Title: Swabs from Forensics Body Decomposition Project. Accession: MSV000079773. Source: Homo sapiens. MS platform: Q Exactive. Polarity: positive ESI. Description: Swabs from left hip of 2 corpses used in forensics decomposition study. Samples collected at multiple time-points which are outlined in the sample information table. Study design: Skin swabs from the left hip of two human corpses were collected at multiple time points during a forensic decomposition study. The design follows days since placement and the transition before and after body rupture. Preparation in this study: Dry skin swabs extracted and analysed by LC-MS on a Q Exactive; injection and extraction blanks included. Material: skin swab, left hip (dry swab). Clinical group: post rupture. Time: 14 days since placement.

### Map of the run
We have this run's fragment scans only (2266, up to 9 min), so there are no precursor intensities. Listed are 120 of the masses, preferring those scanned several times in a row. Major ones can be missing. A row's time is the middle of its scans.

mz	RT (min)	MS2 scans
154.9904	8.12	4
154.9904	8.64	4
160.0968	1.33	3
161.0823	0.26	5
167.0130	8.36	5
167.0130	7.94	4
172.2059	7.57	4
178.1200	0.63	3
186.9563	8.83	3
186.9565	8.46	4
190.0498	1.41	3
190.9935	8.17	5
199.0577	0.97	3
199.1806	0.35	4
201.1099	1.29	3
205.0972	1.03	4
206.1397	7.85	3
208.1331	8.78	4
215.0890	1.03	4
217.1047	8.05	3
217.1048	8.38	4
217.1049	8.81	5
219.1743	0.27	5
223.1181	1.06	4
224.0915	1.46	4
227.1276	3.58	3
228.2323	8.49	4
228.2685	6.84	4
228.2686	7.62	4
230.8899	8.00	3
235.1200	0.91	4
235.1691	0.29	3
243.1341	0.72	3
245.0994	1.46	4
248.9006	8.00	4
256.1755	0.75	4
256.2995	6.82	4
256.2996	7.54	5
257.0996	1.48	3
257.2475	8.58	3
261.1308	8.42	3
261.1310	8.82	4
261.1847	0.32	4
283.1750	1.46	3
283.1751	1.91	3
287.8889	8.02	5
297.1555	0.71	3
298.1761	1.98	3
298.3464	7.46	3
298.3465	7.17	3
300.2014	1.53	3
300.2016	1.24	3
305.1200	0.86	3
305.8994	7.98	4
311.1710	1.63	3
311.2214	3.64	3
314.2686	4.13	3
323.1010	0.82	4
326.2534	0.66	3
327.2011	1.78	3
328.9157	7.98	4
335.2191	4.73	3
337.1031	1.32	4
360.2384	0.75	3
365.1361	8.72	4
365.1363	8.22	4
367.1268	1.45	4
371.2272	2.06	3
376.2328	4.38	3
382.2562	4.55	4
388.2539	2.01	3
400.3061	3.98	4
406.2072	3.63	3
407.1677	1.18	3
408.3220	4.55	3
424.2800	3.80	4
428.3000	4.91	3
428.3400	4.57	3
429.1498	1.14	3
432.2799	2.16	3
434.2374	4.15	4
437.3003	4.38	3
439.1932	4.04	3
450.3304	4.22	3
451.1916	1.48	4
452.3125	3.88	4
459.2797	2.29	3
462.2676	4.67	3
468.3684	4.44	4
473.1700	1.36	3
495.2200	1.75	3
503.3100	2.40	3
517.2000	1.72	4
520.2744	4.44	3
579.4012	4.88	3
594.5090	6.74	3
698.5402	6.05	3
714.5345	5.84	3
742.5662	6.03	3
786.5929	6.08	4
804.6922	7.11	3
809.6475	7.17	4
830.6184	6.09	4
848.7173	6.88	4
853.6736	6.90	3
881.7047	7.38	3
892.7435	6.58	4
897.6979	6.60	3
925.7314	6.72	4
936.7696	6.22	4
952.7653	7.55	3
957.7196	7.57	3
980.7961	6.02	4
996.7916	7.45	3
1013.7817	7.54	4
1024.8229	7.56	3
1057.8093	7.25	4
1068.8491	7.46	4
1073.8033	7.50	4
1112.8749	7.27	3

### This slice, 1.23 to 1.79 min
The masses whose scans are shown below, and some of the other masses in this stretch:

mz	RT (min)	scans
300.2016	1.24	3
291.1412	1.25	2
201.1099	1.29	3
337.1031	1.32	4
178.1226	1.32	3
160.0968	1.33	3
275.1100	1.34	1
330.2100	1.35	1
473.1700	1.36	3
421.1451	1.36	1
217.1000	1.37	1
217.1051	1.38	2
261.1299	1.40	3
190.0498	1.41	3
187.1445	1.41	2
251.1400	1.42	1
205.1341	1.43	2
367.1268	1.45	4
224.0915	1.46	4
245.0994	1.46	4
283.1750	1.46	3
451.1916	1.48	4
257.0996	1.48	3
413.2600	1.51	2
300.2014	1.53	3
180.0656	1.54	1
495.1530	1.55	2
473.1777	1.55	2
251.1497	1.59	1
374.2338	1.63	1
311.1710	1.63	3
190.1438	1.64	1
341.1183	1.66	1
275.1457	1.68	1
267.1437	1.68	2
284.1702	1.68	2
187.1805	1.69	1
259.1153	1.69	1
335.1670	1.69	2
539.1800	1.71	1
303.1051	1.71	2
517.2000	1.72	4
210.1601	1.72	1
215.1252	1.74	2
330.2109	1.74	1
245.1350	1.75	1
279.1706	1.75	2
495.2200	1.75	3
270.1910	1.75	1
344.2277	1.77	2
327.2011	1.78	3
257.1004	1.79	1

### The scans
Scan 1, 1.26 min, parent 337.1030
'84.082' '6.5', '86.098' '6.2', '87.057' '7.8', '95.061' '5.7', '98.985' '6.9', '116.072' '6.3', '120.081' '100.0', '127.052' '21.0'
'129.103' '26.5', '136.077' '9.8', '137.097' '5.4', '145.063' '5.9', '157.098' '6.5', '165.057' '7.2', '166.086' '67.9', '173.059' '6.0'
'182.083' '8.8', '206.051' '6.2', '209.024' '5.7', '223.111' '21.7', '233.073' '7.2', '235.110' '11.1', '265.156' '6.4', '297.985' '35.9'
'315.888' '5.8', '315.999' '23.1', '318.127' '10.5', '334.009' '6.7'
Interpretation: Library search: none. No formula scored well. Low-mass fragments fit 137.097 C9H13O+, 129.103 C6H13N2O+, 120.081 C8H10N+, 116.072 C5H10NO2+, 95.061 C5H7N2+, 84.082 C5H10N+. Often a marker: 120.081 (phenylalanine immonium); isomers are possible.

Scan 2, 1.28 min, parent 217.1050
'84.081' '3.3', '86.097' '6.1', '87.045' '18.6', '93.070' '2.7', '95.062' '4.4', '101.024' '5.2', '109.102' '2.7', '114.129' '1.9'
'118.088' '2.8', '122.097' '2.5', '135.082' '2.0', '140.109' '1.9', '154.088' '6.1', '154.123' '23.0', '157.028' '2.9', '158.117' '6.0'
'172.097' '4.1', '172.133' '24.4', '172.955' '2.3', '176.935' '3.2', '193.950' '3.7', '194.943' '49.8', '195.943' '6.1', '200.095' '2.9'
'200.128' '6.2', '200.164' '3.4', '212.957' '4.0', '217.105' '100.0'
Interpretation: Reads as inorganic or metal-containing ion. A better scan would help confirm this.

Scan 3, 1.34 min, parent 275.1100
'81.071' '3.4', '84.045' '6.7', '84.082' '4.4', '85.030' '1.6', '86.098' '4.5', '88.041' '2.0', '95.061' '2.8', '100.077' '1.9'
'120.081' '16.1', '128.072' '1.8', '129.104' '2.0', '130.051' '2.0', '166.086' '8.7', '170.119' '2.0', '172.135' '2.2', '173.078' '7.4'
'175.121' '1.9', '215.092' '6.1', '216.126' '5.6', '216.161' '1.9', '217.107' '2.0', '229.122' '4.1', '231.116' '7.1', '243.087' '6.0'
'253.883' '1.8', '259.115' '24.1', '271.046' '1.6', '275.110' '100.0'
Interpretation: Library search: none. No formula scored well. Low-mass fragments fit 120.081 C8H10N+, 85.030 C4H5O2+. Often a marker: 120.081 (phenylalanine immonium); isomers are possible.

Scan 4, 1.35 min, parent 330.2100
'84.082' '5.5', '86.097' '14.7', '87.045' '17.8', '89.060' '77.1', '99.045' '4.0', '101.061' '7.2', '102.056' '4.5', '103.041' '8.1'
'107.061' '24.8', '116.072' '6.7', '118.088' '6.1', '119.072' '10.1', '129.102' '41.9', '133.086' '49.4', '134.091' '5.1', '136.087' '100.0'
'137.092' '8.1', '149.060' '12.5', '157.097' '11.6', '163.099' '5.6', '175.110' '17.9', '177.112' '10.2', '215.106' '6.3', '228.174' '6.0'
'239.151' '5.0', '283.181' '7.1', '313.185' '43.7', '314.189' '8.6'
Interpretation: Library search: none. No formula scored well. Neutral losses: NH3 to 313.185. Low-mass fragments fit 107.061 C6H7N2+, 89.060 C4H9O2+, 87.045 C4H7O2+, 86.097 C5H12N+. Often a marker: 89.060 (polyethylene glycol unit); isomers are possible.

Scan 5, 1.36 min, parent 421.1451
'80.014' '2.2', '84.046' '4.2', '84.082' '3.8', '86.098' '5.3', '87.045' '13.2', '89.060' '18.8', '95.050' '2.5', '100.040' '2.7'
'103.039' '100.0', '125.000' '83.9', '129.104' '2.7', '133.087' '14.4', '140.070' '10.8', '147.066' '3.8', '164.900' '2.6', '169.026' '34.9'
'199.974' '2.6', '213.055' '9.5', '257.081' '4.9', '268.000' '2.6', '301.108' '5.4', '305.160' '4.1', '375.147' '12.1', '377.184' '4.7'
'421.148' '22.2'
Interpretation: Likely formula C14H29O12P ([M+H]+, ion C14H30O12P+).
Chance of each structure for C14H29O12P [M+H]+: O=C(O)COCCOCCOCCOCCOCCOCCOP(=O)(O)O (in silico) 19%; none of these 81%
Peak formulas, by exact mass: m/z 89.060 C4H9O2+; m/z 103.039 C4H7O3+; m/z 125.000 C2H6O4P+; m/z 169.026 C4H10O5P+; m/z 213.055 C13H9O3+; m/z 421.148 precursor

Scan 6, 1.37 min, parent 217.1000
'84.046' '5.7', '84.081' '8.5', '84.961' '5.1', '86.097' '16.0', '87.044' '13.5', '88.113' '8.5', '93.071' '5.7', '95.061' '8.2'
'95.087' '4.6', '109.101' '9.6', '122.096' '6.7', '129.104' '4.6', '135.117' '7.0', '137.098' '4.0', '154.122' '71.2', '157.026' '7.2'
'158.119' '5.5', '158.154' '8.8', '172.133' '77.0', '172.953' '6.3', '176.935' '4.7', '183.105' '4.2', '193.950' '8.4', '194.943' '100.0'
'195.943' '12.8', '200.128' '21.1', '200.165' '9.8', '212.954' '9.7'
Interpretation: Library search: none. No formula scored well. Low-mass fragments fit 135.117 C10H15+, 122.096 C8H12N+, 109.101 C8H13+, 95.061 C5H7N2+, 88.113 C5H14N+, 87.044 C4H7O2+, 86.097 C5H12N+, 84.081 C5H10N+. Often a marker: 86.097 (leucine or isoleucine immonium); isomers are possible.

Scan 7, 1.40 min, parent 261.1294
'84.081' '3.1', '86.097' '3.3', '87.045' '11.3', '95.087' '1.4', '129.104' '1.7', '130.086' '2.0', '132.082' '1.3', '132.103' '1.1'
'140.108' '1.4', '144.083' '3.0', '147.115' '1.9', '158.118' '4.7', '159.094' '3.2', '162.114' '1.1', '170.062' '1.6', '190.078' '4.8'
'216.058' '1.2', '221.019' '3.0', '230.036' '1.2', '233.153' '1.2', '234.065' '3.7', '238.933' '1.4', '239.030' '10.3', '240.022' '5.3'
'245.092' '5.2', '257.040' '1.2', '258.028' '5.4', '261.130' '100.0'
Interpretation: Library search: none. No formula scored well.

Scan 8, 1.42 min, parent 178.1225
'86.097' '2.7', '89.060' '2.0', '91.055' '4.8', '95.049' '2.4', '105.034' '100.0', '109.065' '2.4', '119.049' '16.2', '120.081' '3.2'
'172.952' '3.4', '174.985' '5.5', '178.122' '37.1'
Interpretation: Ion formula probably C11H16NO+.
Peak formulas, by exact mass: m/z 91.055 C7H7+ (loss of C4H9NO); m/z 105.034 C7H5O+ (loss of C4H11N); m/z 119.049 C8H7O+ (loss of C3H9N); m/z 178.122 precursor

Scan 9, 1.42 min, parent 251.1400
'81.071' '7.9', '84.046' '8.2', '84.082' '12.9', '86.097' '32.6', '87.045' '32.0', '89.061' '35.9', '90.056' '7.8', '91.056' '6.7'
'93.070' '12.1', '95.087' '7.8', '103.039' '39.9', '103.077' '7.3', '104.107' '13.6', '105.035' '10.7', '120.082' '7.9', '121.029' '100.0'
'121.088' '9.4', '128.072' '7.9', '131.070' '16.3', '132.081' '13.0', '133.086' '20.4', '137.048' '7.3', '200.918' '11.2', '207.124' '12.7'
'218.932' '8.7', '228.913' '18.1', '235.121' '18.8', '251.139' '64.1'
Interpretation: Ion formula C13H19N2O3+; adduct and structure open. A better scan would help confirm this.
Peak formulas, by exact mass: m/z 86.097 C5H12N+ (loss of C8H7NO3); m/z 87.045 C4H7O2+ (loss of C9H12N2O); m/z 93.070 C7H9+ (loss of C6H10N2O3); m/z 103.039 C4H7O3+ (loss of C9H12N2); m/z 104.107 C5H14NO+ (loss of C8H5NO2); m/z 121.029 C7H5O2+ (loss of C6H14N2O); m/z 131.070 C6H11O3+ (loss of C7H8N2); m/z 132.081 C9H10N+ (loss of C4H9NO3); m/z 235.121 C13H17NO3+•; m/z 251.139 precursor

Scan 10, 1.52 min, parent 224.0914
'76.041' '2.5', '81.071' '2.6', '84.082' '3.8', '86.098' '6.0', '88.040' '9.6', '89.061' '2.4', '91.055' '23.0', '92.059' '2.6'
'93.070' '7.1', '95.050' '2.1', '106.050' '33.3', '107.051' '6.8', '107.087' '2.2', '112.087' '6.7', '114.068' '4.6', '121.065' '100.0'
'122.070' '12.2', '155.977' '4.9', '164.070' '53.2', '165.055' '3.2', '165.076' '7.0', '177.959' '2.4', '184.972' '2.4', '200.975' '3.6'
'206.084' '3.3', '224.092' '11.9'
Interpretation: Ion formula C11H14NO4+; adduct and structure open.
Peak formulas, by exact mass: m/z 88.040 C3H6NO2+ (loss of C8H8O2); m/z 91.055 C7H7+ (loss of C4H7NO4); m/z 93.070 C7H9+ (loss of C4H5NO4); m/z 106.050 C3H8NO3+ (loss of C8H6O); m/z 121.065 C8H9O+ (loss of C3H5NO3); m/z 164.070 C9H10NO2+ (loss of C2H4O2); m/z 224.092 precursor

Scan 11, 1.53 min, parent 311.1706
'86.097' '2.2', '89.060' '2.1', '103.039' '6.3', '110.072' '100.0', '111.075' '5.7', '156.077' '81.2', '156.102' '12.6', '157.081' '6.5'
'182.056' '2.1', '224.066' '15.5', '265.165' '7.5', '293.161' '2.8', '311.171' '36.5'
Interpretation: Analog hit: a known compound | CCCCC(=O)NC(Cc1c[nH]cn1)C(=O)O | [M+H]+ | delta +71.0371 | +C3H5NO. Ion C14H23N4O4+, neutral C14H22N4O4. The formula is firmer than the structure.
Peak formulas, by exact mass: m/z 86.097 C5H12N+; m/z 110.072 C5H8N3+; m/z 156.077 C6H10N3O2+ (loss of C8H13NO2); m/z 156.102 C8H14NO2+ (loss of C6H9N3O2); m/z 265.165 C13H21N4O2+ (loss of CH2O2); m/z 293.161 C14H21N4O3+ (loss of H2O); m/z 311.171 precursor

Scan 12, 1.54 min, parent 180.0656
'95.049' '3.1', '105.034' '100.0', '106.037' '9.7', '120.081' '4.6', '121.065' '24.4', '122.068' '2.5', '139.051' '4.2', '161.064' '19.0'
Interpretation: Ion formula C9H10NO3+; adduct and structure open.
Peak formulas, by exact mass: m/z 105.034 C7H5O+ (loss of C2H5NO2); m/z 121.065 C8H9O+ (loss of CHNO2)

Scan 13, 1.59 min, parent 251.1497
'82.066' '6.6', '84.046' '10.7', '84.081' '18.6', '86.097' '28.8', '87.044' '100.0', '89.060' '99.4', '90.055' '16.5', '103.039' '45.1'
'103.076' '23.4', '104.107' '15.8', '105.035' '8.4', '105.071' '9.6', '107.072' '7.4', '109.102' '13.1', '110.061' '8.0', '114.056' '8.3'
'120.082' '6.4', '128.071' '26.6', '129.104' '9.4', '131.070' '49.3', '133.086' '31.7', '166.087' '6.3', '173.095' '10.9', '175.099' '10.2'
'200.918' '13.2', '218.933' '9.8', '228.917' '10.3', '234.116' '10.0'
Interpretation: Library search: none. No formula scored well. Low-mass fragments fit 166.087 C9H12NO2+, 120.082 C8H10N+, 104.107 C5H14NO+, 103.076 C5H11O2+, 103.039 C4H7O3+, 90.055 C3H8NO2+, 89.060 C4H9O2+, 87.044 C4H7O2+, 86.097 C5H12N+, 84.081 C5H10N+, 82.066 C5H8N+. Often a marker: 104.107 (choline), 89.060 (polyethylene glycol unit), 86.097 (leucine or isoleucine immonium); isomers are possible.

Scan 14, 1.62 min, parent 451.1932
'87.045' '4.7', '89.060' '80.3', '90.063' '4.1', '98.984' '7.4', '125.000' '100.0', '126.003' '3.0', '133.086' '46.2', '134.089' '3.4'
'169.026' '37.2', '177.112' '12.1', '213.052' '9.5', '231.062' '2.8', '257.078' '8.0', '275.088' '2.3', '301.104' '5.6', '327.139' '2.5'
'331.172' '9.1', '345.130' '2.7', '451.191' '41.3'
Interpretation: Likely formula C16H35O12P ([M+H]+, ion C16H36O12P+). Likely class: Organic phosphoric acids and derivatives.
Chance of each structure for C16H35O12P [M+H]+: O=P(O)(O)OCCOCCOCCOCCOCCOCCOCCOCCO (in silico) 10%; O=P(O)(OCCOCCOCCOCCO)OCCOCCOCCOCCO (in silico) 6%; none of these 84%
Peak formulas, by exact mass: m/z 87.045 C4H7O2+; m/z 89.060 C4H9O2+; m/z 98.984 H4O4P+; m/z 125.000 C2H6O4P+; m/z 169.026 C4H10O5P+; m/z 177.112 C8H17O4+; m/z 213.052 C6H14O6P+; m/z 257.078 C8H18O7P+ (loss of C8H18O5); m/z 301.104 C10H22O8P+ (loss of C6H14O4); m/z 451.191 precursor

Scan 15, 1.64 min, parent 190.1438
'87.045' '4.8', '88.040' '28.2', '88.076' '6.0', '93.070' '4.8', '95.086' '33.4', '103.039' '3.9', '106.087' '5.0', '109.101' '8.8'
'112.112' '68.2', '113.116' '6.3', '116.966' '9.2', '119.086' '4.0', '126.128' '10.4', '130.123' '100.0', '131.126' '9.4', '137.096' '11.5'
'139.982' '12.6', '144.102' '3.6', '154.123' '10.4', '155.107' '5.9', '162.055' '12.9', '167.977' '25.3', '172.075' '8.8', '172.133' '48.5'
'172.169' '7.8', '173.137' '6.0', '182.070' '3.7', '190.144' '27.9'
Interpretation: Likely formula C9H19NO3 ([M+H]+, ion C9H20NO3+).
Chance of each structure for C9H19NO3 [M+H]+: CCCCCC(O)C(N)CC(=O)O (in silico) 13%; none of these 87%
Peak formulas, by exact mass: m/z 87.045 C4H7O2+ (loss of C5H13NO); m/z 88.040 C3H6NO2+ (loss of C6H14O); m/z 88.076 C4H10NO+ (loss of C5H10O2); m/z 93.070 C7H9+; m/z 95.086 C7H11+; m/z 106.087 C4H12NO2+ (loss of C5H8O); m/z 109.101 C8H13+; m/z 112.112 C7H14N+ (loss of C2H6O3); m/z 119.086 C9H11+; m/z 126.128 C8H16N+ (loss of CH2O2 + H2O); m/z 130.123 C7H16NO+ (loss of C2H4O2); m/z 137.096 C9H13O+ (loss of 2 H2O + NH3); m/z 154.123 C9H16NO+ (loss of 2 H2O); m/z 155.107 C9H15O2+ (loss of H2O + NH3); m/z 172.133 C9H18NO2+ (loss of H2O); m/z 190.144 precursor

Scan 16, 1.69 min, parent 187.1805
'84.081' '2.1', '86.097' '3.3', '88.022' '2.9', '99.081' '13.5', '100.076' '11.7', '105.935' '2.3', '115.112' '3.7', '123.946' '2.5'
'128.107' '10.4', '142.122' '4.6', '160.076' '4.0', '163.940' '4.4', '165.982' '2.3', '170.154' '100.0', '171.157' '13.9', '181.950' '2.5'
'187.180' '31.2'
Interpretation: Likely formula C10H22N2O ([M+H]+, ion C10H23N2O+).
Peak formulas, by exact mass: m/z 99.081 C6H11O+ (loss of C4H12N2); m/z 100.076 C5H10NO+ (loss of C5H13N); m/z 128.107 C7H14NO+ (loss of C3H9N); m/z 142.122 C8H16NO+ (loss of C2H7N); m/z 170.154 C10H20NO+ (loss of NH3); m/z 187.180 precursor

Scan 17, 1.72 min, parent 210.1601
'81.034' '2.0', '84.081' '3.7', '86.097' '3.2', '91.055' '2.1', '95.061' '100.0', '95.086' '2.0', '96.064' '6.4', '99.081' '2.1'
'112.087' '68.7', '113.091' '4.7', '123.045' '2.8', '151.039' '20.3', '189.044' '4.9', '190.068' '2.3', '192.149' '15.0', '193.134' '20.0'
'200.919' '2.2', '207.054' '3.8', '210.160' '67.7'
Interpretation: Likely formula C11H19N3O ([M+H]+, ion C11H20N3O+).
Peak formulas, by exact mass: m/z 95.061 C5H7N2+ (loss of C6H13NO); m/z 112.087 C5H10N3+ (loss of C6H10O); m/z 192.149 C11H18N3+ (loss of H2O); m/z 193.134 C11H17N2O+ (loss of NH3); m/z 210.160 precursor

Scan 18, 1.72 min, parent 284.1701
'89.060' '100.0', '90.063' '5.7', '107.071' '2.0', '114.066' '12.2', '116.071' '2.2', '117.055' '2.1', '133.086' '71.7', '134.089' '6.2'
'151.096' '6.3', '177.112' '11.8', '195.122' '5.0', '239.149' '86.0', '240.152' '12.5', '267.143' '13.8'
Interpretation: Likely formula C11H22O7 ([M+NH4]+, ion C11H26NO7+).
Chance of each structure for C11H22O7 [M+NH4]+: O=COCCOCCOCCOCCOCCO (in silico) 21%; none of these 79%
Peak formulas, by exact mass: m/z 89.060 C4H9O2+ (loss of C7H17NO5); m/z 151.096 C6H15O4+ (loss of C5H11NO3); m/z 177.112 C8H17O4+ (loss of C3H9NO3); m/z 195.122 C8H19O5+ (loss of C3H7NO2); m/z 239.149 C10H23O6+ (loss of CH3NO); m/z 267.143 C11H23O7+ (loss of NH3)

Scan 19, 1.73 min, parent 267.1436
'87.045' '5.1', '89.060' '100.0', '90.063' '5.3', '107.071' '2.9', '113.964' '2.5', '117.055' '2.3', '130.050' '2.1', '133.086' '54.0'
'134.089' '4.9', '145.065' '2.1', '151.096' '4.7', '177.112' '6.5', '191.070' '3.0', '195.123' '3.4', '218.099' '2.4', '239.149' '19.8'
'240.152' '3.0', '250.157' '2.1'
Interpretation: Appears at about the same time as scan 18, and together they fit one molecule, C11H22O7, as [M+NH4]+ there and [M+H]+ here. The ion is then C11H23O7+.
Chance of each structure for C11H22O7 [M+H]+: O=COCCOCCOCCOCCOCCO (in silico) 11%; none of these 89%
Peak formulas, by exact mass: m/z 87.045 C4H7O2+ (loss of C7H16O5); m/z 89.060 C4H9O2+ (loss of C7H14O5); m/z 151.096 C6H15O4+ (loss of C5H8O3); m/z 177.112 C8H17O4+ (loss of C3H6O3); m/z 239.149 C10H23O6+ (loss of CO)

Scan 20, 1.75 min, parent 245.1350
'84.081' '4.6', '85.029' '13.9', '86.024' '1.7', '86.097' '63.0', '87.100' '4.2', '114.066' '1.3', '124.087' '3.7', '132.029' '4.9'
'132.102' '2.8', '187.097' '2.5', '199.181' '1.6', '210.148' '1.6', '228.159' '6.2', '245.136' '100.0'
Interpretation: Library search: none. No formula scored well.

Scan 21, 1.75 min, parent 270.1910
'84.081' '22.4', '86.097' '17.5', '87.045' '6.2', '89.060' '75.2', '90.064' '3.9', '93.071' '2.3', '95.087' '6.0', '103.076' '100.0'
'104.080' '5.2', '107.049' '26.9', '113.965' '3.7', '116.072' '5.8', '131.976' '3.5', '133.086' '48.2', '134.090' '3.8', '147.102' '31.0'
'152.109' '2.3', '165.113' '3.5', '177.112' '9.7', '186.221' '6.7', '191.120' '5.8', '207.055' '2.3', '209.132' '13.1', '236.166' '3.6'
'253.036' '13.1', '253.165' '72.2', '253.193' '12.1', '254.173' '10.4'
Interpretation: Ion formula C11H28NO6+; adduct and structure open.
Peak formulas, by exact mass: m/z 89.060 C4H9O2+; m/z 103.076 C5H11O2+; m/z 107.049 C7H7O+; m/z 147.102 C7H15O3+; m/z 177.112 C8H17O4+; m/z 253.165 C11H25O6+ (loss of NH3)

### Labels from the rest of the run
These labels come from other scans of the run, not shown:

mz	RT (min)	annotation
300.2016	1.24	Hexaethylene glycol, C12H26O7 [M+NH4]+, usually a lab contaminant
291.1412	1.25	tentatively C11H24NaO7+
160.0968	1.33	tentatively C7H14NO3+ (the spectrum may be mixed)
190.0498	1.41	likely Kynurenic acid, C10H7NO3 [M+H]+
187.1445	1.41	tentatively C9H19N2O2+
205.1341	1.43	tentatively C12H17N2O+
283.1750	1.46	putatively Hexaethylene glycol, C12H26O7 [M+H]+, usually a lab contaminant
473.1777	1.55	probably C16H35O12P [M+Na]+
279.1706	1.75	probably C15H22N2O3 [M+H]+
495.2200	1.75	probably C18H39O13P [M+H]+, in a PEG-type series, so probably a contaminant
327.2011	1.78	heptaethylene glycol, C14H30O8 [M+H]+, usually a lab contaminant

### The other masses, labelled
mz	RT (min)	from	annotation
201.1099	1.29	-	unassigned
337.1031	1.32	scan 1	unassigned
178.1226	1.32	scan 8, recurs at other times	tentatively C11H16NO+ (perhaps background, or a peak's tail)
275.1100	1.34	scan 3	unassigned
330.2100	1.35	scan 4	unassigned
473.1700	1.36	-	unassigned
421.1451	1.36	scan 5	probably C14H29O12P [M+H]+
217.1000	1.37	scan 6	unassigned
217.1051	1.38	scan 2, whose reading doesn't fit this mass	unassigned
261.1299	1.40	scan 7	unassigned
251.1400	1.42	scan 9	probably C13H19N2O3+
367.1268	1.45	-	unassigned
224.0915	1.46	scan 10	C11H14NO4+
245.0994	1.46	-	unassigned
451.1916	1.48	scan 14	probably C16H35O12P [M+H]+, in a PEG-type series, so probably a contaminant
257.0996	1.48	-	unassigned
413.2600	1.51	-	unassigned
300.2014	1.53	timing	probably [M+NH4]+ of the molecule that gives 283.1750 (putatively Hexaethylene glycol), usually a lab contaminant
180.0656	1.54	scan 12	C9H10NO3+
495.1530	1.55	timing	probably [M+2Na-H]+ of the molecule that gives 451.1916 (C16H35O12P), in a PEG-type series, so probably a contaminant
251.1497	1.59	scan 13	unassigned
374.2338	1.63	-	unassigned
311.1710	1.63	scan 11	probably C14H22N4O4 [M+H]+
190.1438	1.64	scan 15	probably C9H19NO3 [M+H]+
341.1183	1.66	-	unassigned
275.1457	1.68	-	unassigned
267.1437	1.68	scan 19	probably C11H22O7 [M+H]+
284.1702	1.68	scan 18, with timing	probably [M+NH4]+ of the molecule that gives 267.1437 (C11H22O7)
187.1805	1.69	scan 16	probably C10H22N2O [M+H]+
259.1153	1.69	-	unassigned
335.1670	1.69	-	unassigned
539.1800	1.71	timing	probably [M+2Na-H]+ of the molecule that gives 495.2200 (C18H39O13P), in a PEG-type series, so probably a contaminant
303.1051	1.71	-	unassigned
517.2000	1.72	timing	probably [M+Na]+ of the molecule that gives 495.2200 (C18H39O13P), in a PEG-type series, so probably a contaminant
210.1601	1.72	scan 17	probably C11H19N3O [M+H]+
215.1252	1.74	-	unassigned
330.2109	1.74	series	likely an ethoxylated polymer, in a series with steps of C2H4O
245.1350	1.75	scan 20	unassigned
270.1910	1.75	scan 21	C11H28NO6+
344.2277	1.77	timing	probably [M+NH4]+ of the molecule that gives 327.2011 (heptaethylene glycol), usually a lab contaminant
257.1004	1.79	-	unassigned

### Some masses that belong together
- At 1.46 min, 2 masses probably come from one molecule, putatively Hexaethylene glycol (C12H26O7), usually a lab contaminant: 283.1750 [M+H]+ and 300.2014 [M+NH4]+.
- At 1.48 min, 2 masses probably come from one molecule, C16H35O12P, in a PEG-type series, so probably a contaminant: 451.1916 [M+H]+ and 495.1530 [M+2Na-H]+.
- At 1.68 min, 2 masses probably come from one molecule, C11H22O7: 267.1437 [M+H]+ and 284.1702 [M+NH4]+.
- At 1.75 min, 3 masses probably come from one molecule, C18H39O13P, in a PEG-type series, so probably a contaminant: 495.2200 [M+H]+, 517.2000 [M+Na]+ and 539.1800 [M+2Na-H]+.
- At 1.78 min, 2 masses probably come from one molecule, heptaethylene glycol (C14H30O8), usually a lab contaminant: 327.2011 [M+H]+ and 344.2277 [M+NH4]+.